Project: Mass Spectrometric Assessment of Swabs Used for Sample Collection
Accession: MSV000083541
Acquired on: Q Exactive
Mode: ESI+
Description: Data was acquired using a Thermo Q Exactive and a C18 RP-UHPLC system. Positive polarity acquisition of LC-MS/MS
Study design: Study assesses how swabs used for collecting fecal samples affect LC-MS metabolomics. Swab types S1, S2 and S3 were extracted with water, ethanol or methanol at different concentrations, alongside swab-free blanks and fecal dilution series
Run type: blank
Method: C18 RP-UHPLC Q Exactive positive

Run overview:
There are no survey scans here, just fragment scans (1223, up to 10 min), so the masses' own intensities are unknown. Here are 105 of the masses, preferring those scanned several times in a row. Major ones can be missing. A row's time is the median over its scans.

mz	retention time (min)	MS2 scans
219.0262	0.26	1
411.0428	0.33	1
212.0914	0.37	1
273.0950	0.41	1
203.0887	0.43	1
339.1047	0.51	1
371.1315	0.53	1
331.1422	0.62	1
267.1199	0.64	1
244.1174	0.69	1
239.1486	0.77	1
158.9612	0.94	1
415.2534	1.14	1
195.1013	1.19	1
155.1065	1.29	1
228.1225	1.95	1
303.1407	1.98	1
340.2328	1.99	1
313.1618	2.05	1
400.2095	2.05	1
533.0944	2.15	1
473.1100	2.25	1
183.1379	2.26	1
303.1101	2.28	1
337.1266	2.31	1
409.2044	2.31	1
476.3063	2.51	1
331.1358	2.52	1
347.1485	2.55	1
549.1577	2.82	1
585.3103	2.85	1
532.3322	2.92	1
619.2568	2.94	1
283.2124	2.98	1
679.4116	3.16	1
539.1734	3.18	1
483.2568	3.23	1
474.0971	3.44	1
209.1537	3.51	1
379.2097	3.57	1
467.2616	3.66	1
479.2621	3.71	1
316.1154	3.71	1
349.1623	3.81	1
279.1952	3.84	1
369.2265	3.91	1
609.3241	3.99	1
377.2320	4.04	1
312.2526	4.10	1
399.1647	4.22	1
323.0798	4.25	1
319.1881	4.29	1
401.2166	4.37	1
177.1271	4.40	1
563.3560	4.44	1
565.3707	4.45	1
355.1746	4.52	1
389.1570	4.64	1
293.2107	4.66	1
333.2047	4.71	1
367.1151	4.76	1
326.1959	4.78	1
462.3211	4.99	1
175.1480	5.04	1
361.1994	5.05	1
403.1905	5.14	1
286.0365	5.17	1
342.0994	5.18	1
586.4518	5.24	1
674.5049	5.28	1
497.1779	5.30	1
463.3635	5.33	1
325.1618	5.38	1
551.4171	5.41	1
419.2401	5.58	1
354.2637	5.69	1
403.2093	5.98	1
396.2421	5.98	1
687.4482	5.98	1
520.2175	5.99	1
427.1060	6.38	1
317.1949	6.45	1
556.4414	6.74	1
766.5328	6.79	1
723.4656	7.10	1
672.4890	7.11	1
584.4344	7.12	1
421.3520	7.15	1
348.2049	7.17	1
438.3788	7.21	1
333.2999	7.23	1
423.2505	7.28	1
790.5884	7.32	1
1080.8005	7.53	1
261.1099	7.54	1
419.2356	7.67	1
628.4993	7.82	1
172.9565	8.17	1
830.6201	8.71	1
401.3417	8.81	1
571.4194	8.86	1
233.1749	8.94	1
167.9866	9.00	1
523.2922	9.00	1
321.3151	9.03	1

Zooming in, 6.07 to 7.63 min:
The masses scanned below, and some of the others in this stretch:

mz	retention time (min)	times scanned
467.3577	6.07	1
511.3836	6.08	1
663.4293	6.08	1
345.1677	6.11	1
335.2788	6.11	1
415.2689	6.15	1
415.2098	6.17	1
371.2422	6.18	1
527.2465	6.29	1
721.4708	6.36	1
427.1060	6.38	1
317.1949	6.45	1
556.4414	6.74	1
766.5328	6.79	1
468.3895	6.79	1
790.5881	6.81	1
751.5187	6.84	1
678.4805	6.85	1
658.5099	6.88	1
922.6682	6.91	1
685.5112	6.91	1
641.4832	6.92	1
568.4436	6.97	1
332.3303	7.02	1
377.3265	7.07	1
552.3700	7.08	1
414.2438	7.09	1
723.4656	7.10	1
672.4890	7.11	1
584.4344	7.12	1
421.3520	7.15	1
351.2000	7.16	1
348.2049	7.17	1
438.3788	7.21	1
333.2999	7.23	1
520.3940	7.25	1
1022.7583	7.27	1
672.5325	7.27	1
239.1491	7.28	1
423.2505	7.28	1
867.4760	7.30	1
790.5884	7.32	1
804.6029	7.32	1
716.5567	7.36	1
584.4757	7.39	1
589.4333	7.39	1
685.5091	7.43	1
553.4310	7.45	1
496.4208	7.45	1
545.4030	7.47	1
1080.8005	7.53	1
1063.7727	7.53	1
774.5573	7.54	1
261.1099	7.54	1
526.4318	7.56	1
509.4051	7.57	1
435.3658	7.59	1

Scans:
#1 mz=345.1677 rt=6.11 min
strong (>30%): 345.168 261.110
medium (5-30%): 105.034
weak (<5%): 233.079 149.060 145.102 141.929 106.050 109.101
Low-mass fragments fit 145.102 C11H13+, 109.101 C8H13+, 106.050 C3H8NO3+. No formula scored well. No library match.

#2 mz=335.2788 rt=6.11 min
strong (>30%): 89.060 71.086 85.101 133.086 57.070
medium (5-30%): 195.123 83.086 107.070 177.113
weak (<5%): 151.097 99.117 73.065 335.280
Tentatively 2-[2-[2-(2-decoxyethoxy)ethoxy]ethoxy]ethanol, CCCCCCCCCCOCCOCCOCCOCCO or a related isomer (C18H38O5, [M+H]+). Likely class: Organooxygen compounds.
Fragment ions:
57.070: C4H9+
71.086: C5H11+
83.086: C6H11+
85.101: C6H13+
107.070: C4H11O3+
151.097: C6H15O4+
195.123: C8H19O5+
335.280: precursor

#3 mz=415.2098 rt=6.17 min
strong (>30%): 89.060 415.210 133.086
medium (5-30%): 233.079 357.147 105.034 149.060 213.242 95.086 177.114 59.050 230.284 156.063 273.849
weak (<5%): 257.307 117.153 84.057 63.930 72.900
Low-mass fragments fit 133.086 C6H13O3+, 95.086 C7H11+, 89.060 C4H9O2+, 59.050 C3H7O+. No formula scored well. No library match.

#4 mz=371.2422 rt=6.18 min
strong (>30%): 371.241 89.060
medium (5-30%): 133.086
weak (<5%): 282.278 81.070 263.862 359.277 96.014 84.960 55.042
Tentative formulas, best first: C20H35O6+ 0.70. If right, neutral C20H34O6, [M+H]+. Under C20H35O6+: fragment formulas: 133.086 C6H13O3+, 89.060 C4H9O2+, 81.070 C6H9+. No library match.

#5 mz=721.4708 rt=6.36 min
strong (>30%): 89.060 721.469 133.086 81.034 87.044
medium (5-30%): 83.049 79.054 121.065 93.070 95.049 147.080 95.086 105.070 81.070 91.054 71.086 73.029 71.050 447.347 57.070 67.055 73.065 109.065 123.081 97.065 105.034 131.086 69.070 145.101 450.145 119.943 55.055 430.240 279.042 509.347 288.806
Low-mass fragments fit 145.101 C11H13+, 133.086 C6H13O3+, 131.086 C10H11+, 123.081 C8H11O+, 121.065 C8H9O+, 109.065 C7H9O+, 105.070 C8H9+, 97.065 C6H9O+, 95.086 C7H11+, 95.049 C6H7O+, 93.070 C7H9+, 91.054 C7H7+, 89.060 C4H9O2+, 87.044 C4H7O2+, 83.049 C5H7O+, 81.070 C6H9+, 81.034 C5H5O+, 79.054 C6H7+, 73.065 C4H9O+, 73.029 C3H5O2+, 71.086 C5H11+, 71.050 C4H7O+, 69.070 C5H9+, 67.055 C5H7+, 57.070 C4H9+, 55.055 C4H7+. Tentative formulas, best first: C37H69O13+ 0.28. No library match.

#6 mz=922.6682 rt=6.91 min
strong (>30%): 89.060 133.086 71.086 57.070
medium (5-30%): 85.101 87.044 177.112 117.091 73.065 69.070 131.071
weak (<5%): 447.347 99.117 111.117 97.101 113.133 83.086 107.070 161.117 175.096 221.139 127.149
Tentatively CCCCCCCCCCCCCOCCOCCOCCOCCOCCOCCOCCOCCOCCOCCOCCOCCOCCOCCOCCOCCO or a related isomer (C45H92O17, [M+NH4]+).
Fragment ions:
57.070: C4H9+
69.070: C5H9+
71.086: C5H11+
73.065: C4H9O+
85.101: C6H13+
87.044: C4H7O2+
89.060: C4H9O2+
117.091: C6H13O2+
131.071: C6H11O3+
133.086: C6H13O3+
177.112: C8H17O4+
447.347: C28H47O4+
Ranked candidates for C45H92O17 [M+NH4]+:
CCCCCCCCCCCCCOCCOCCOCCOCCOCCOCCOCCOCCOCCOCCOCCOCCOCCOCCOCCOCCO, p=0.33
CC(C)CCCCCCCCCCOCCOCCOCCOCCOCCOCCOCCOCCOCCOCCOCCOCCOCCOCCOCCOCCO, p=0.09
not listed, p=0.58

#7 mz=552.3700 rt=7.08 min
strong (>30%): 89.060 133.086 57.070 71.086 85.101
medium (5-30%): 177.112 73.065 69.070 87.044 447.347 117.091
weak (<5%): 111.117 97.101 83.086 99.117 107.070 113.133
Low-mass fragments fit 133.086 C6H13O3+, 117.091 C6H13O2+, 89.060 C4H9O2+, 87.044 C4H7O2+, 85.101 C6H13+, 73.065 C4H9O+, 71.086 C5H11+, 69.070 C5H9+, 57.070 C4H9+. No formula scored well. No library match.

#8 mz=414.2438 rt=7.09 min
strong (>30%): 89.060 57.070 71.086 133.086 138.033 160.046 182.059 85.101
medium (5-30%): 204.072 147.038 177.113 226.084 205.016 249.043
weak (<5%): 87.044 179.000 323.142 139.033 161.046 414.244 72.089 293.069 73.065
Low-mass fragments fit 133.086 C6H13O3+, 89.060 C4H9O2+, 85.101 C6H13+, 71.086 C5H11+, 57.070 C4H9+. No formula scored well. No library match.

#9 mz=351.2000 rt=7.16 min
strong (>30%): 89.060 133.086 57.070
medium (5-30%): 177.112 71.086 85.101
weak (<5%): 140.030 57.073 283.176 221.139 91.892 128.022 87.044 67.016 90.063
Low-mass fragments fit 133.086 C6H13O3+, 89.060 C4H9O2+, 85.101 C6H13+, 71.086 C5H11+, 57.070 C4H9+. Tentative formulas, best first: C16H31O8+ 0.49. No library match.

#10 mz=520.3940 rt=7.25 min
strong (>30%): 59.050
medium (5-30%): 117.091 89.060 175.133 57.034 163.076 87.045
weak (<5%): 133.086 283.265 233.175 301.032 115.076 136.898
Low-mass fragments fit 117.091 C6H13O2+, 89.060 C4H9O2+, 87.045 C4H7O2+, 59.050 C3H7O+, 57.034 C3H5O+. Tentative formulas, best first: C26H54N3O7+ 0.21. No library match.

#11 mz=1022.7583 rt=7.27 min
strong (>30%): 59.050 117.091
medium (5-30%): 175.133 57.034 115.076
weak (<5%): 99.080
[M+NH4]+ of C51H104O18; best candidate, uncertain: CC(O)COC(C)COC(C)COC(C)COC(C)COC(C)COC(C)COC(C)COC(C)COC(C)COC(C)COC(C)COC(C)COC(C)COC(C)COC(C)COC(C)CO.
Fragment ions:
57.034: C3H5O+
59.050: C3H7O+
115.076: C6H11O2+
117.091: C6H13O2+
175.133: C9H19O3+
Ranked candidates for C51H104O18 [M+NH4]+:
CC(O)COC(C)COC(C)COC(C)COC(C)COC(C)COC(C)COC(C)COC(C)COC(C)COC(C)COC(C)COC(C)COC(C)COC(C)COC(C)COC(C)CO, p=0.68
not listed, p=0.32

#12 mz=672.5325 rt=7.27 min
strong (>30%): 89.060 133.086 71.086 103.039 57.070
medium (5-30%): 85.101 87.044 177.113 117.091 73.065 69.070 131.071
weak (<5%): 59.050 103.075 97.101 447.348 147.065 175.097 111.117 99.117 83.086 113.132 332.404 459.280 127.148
Low-mass fragments fit 133.086 C6H13O3+, 117.091 C6H13O2+, 103.039 C4H7O3+, 89.060 C4H9O2+, 87.044 C4H7O2+, 85.101 C6H13+, 73.065 C4H9O+, 71.086 C5H11+, 69.070 C5H9+, 57.070 C4H9+. No formula scored well. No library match.

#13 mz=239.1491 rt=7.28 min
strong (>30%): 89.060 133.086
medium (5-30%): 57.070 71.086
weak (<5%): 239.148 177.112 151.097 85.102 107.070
Likely pentaethylene glycol, OCCOCCOCCOCCOCCO (C10H22O6, [M+H]+).
Fragment ions:
57.070: C4H9+
71.086: C5H11+
89.060: C4H9O2+ from *CCOCCO
133.086: C6H13O3+ from *CCOCCOCCO
239.148: precursor
Ranked candidates for C10H22O6 [M+H]+:
pentaethylene glycol, OCCOCCOCCOCCOCCO, p=0.88
not listed, p=0.12

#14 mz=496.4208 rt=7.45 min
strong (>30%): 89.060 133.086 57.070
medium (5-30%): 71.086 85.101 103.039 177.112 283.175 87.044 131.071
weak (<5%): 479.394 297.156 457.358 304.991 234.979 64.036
Tentatively 3,6,9,12,15,18-Hexaoxadotriacontan-1-ol, CCCCCCCCCCCCCCOCCOCCOCCOCCOCCOCCO or a related isomer (C26H54O7, [M+NH4]+).
Fragment ions:
57.070: C4H9+
71.086: C5H11+
85.101: C6H13+
87.044: C4H7O2+
103.039: C4H7O3+
131.071: C6H11O3+
283.175: C12H27O7+

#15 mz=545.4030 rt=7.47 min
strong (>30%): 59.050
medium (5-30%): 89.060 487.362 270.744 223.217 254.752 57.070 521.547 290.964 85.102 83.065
Low-mass fragments fit 89.060 C4H9O2+, 85.102 C6H13+, 59.050 C3H7O+, 57.070 C4H9+. Tentative formulas, best first: C30H57O8+ 0.22. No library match.

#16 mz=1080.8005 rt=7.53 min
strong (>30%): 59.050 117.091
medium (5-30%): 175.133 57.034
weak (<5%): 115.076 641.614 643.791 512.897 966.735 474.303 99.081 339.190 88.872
[M+NH4]+ of C54H110O19; best candidate, uncertain: CC(O)COC(C)COC(C)COC(C)COC(C)COC(C)COC(C)COC(C)COC(C)COC(C)COC(C)COC(C)COC(C)COC(C)COC(C)COC(C)COC(C)COC(C)CO.
Fragment ions:
57.034: C3H5O+
59.050: C3H7O+
117.091: C6H13O2+
175.133: C9H19O3+
Ranked candidates for C54H110O19 [M+NH4]+:
CC(O)COC(C)COC(C)COC(C)COC(C)COC(C)COC(C)COC(C)COC(C)COC(C)COC(C)COC(C)COC(C)COC(C)COC(C)COC(C)COC(C)COC(C)CO, p=0.56
not listed, p=0.44

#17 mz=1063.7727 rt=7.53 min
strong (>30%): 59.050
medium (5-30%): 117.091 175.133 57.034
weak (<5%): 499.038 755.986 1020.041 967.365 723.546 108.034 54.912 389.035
Comes out with scan 16, and together they fit one molecule, C54H110O19, as [M+NH4]+ there and [M+H]+ here. That would make the ion C54H111O19+.
Fragment ions:
57.034: C3H5O+
59.050: C3H7O+
117.091: C6H13O2+
175.133: C9H19O3+

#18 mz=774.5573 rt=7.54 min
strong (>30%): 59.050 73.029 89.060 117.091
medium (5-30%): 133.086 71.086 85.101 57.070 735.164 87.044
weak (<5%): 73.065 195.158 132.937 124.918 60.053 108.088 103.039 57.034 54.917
Best ion formula, uncertain: C38H80NO14+. A better scan would help confirm this.
Fragment ions:
57.070: C4H9+
59.050: C3H7O+
71.086: C5H11+
73.029: C3H5O2+
73.065: C4H9O+
85.101: C6H13+
87.044: C4H7O2+
89.060: C4H9O2+
117.091: C6H13O2+
133.086: C6H13O3+
Ranked candidates for C38H76O14 [M+NH4]+:
CCCCCCCCCCCCCC(=O)OCCOCCOCCOCCOCCOCCOCCOCCOCCOCCOCCOCCO, p=0.44
not listed, p=0.56

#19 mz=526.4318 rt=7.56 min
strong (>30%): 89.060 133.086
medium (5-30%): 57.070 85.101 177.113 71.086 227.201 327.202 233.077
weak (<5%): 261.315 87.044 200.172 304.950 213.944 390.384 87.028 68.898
Tentatively CCCCCCCCCCCCCOCCOCCOCCOCCOCCOCCOCCO or a related isomer (C27H56O8, [M+NH4]+).
Fragment ions:
57.070: C4H9+
71.086: C5H11+
85.101: C6H13+
87.044: C4H7O2+
227.201: C14H27O2+
327.202: C14H31O8+

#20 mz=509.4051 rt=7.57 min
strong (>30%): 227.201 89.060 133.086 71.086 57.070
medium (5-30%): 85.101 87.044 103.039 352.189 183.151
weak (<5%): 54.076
Elutes with scan 19, and the two masses fit one molecule, C27H56O8, as [M+NH4]+ there and [M+H]+ here. So this ion is probably C27H57O8+.
Fragment ions:
57.070: C4H9+
71.086: C5H11+
85.101: C6H13+
87.044: C4H7O2+
103.039: C4H7O3+
227.201: C14H27O2+
Ranked candidates for C27H56O8 [M+H]+:
CCCCCCCCCCCCCOCCOCCOCCOCCOCCOCCOCCO, p=0.28
not listed, p=0.72

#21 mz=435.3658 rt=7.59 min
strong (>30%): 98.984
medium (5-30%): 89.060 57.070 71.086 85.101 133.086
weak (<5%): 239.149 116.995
Low-mass fragments fit 133.086 C6H13O3+, 89.060 C4H9O2+, 85.101 C6H13+, 71.086 C5H11+, 57.070 C4H9+. No formula scored well. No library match.

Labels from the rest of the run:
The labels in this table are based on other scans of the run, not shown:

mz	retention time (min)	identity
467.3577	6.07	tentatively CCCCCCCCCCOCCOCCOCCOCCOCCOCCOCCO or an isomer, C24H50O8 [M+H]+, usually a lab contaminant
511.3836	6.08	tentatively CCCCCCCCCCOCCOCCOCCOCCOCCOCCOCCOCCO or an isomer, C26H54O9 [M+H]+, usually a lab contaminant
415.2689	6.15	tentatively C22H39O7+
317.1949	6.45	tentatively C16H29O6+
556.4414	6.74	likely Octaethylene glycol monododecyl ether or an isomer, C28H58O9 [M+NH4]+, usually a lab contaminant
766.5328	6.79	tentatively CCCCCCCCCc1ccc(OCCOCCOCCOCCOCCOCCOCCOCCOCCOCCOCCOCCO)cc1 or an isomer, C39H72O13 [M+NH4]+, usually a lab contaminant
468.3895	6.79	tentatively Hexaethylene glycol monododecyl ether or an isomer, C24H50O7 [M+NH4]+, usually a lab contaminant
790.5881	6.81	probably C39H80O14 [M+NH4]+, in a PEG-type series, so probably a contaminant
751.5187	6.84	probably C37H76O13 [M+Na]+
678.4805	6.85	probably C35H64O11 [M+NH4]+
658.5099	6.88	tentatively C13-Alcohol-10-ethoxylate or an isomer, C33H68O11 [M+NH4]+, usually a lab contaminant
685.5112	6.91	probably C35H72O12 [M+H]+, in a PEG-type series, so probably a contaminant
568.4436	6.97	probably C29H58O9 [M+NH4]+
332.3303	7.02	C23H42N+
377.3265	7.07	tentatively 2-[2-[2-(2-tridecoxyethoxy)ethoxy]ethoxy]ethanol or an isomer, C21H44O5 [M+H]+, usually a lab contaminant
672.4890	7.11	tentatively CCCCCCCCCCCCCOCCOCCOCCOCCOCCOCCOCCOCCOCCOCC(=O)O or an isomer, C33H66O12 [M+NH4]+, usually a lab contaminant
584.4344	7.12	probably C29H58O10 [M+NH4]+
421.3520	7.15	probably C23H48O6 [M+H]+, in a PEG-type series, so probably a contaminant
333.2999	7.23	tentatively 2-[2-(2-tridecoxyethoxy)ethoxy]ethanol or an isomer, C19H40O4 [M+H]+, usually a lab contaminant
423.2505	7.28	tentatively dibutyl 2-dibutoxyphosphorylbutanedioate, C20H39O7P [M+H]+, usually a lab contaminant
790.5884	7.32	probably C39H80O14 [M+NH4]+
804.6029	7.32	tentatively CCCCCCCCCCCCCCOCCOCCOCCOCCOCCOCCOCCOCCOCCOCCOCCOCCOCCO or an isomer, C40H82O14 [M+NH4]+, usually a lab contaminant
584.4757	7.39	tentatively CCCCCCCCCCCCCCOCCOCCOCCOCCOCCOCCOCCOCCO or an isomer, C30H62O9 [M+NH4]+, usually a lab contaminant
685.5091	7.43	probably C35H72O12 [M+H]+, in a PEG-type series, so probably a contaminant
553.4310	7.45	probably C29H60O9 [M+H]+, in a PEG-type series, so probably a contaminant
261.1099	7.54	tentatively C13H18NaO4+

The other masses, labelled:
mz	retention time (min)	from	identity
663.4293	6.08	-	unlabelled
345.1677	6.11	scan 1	unlabelled
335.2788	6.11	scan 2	tentatively 2-[2-[2-(2-decoxyethoxy)ethoxy]ethoxy]ethanol or an isomer, C18H38O5 [M+H]+, usually a lab contaminant
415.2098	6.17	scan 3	unlabelled
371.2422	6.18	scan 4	unlabelled
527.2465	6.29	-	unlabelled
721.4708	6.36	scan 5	unlabelled
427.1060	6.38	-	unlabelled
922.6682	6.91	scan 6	tentatively CCCCCCCCCCCCCOCCOCCOCCOCCOCCOCCOCCOCCOCCOCCOCCOCCOCCOCCOCCOCCO or an isomer, C45H92O17 [M+NH4]+, usually a lab contaminant
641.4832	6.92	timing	probably [M+H]+ of the molecule that gives 658.5099 (tentatively C13-Alcohol-10-ethoxylate or an isomer), usually a lab contaminant
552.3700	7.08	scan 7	unlabelled
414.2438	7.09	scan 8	unlabelled
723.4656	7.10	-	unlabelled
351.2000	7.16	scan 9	unlabelled
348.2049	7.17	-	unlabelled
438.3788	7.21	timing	probably [M+NH4]+ of the molecule that gives 421.3520 (C23H48O6), in a PEG-type series, so probably a contaminant
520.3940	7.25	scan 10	unlabelled
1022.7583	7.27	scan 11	tentatively CC(O)COC(C)COC(C)COC(C)COC(C)COC(C)COC(C)COC(C)COC(C)COC(C)COC(C)COC(C)COC(C)COC(C)COC(C)COC(C)COC(C)CO, C51H104O18 [M+NH4]+, usually a lab contaminant
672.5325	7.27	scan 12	unlabelled
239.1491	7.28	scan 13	likely pentaethylene glycol, C10H22O6 [M+H]+, usually a lab contaminant
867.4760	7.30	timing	probably [2M+Na]+ of the molecule that gives 423.2505 (tentatively dibutyl 2-dibutoxyphosphorylbutanedioate), usually a lab contaminant
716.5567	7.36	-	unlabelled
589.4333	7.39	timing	probably [M+Na]+ of the molecule that gives 584.4757 (tentatively CCCCCCCCCCCCCCOCCOCCOCCOCCOCCOCCOCCOCCO or an isomer), usually a lab contaminant
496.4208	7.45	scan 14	tentatively 3,6,9,12,15,18-Hexaoxadotriacontan-1-ol or an isomer, C26H54O7 [M+NH4]+, usually a lab contaminant
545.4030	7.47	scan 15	unlabelled
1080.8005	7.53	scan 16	tentatively CC(O)COC(C)COC(C)COC(C)COC(C)COC(C)COC(C)COC(C)COC(C)COC(C)COC(C)COC(C)COC(C)COC(C)COC(C)COC(C)COC(C)COC(C)CO, C54H110O19 [M+NH4]+, usually a lab contaminant
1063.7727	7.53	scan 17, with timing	probably [M+H]+ of the molecule that gives 1080.8005 (C54H110O19), usually a lab contaminant
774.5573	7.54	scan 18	tentatively C38H80NO14+
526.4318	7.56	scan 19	tentatively CCCCCCCCCCCCCOCCOCCOCCOCCOCCOCCOCCO or an isomer, C27H56O8 [M+NH4]+, usually a lab contaminant
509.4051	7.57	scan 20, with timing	probably [M+H]+ of the molecule that gives 526.4318 (tentatively CCCCCCCCCCCCCOCCOCCOCCOCCOCCOCCOCCO or an isomer), usually a lab contaminant
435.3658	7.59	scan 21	unlabelled

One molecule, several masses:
- At 6.88 min, 2 masses probably come from one molecule, tentatively C13-Alcohol-10-ethoxylate or an isomer (C33H68O11), usually a lab contaminant: 658.5099 [M+NH4]+ and 641.4832 [M+H]+.
- At 7.15 min, 2 masses probably come from one molecule, C23H48O6, in a PEG-type series, so probably a contaminant: 421.3520 [M+H]+ and 438.3788 [M+NH4]+.
- At 7.28 min, 2 masses probably come from one molecule, tentatively dibutyl 2-dibutoxyphosphorylbutanedioate (C20H39O7P), usually a lab contaminant: 423.2505 [M+H]+ and 867.4760 [2M+Na]+.
- At 7.39 min, 2 masses probably come from one molecule, tentatively CCCCCCCCCCCCCCOCCOCCOCCOCCOCCOCCOCCOCCO or an isomer (C30H62O9), usually a lab contaminant: 584.4757 [M+NH4]+ and 589.4333 [M+Na]+.
- At 7.53 min, 2 masses probably come from one molecule, tentatively CC(O)COC(C)COC(C)COC(C)COC(C)COC(C)COC(C)COC(C)COC(C)COC(C)COC(C)COC(C)COC(C)COC(C)COC(C)COC(C)COC(C)COC(C)CO (C54H110O19), usually a lab contaminant: 1080.8005 [M+NH4]+ and 1063.7727 [M+H]+.
- At 7.56 min, 2 masses probably come from one molecule, tentatively CCCCCCCCCCCCCOCCOCCOCCOCCOCCOCCOCCO or an isomer (C27H56O8), usually a lab contaminant: 526.4318 [M+NH4]+ and 509.4051 [M+H]+.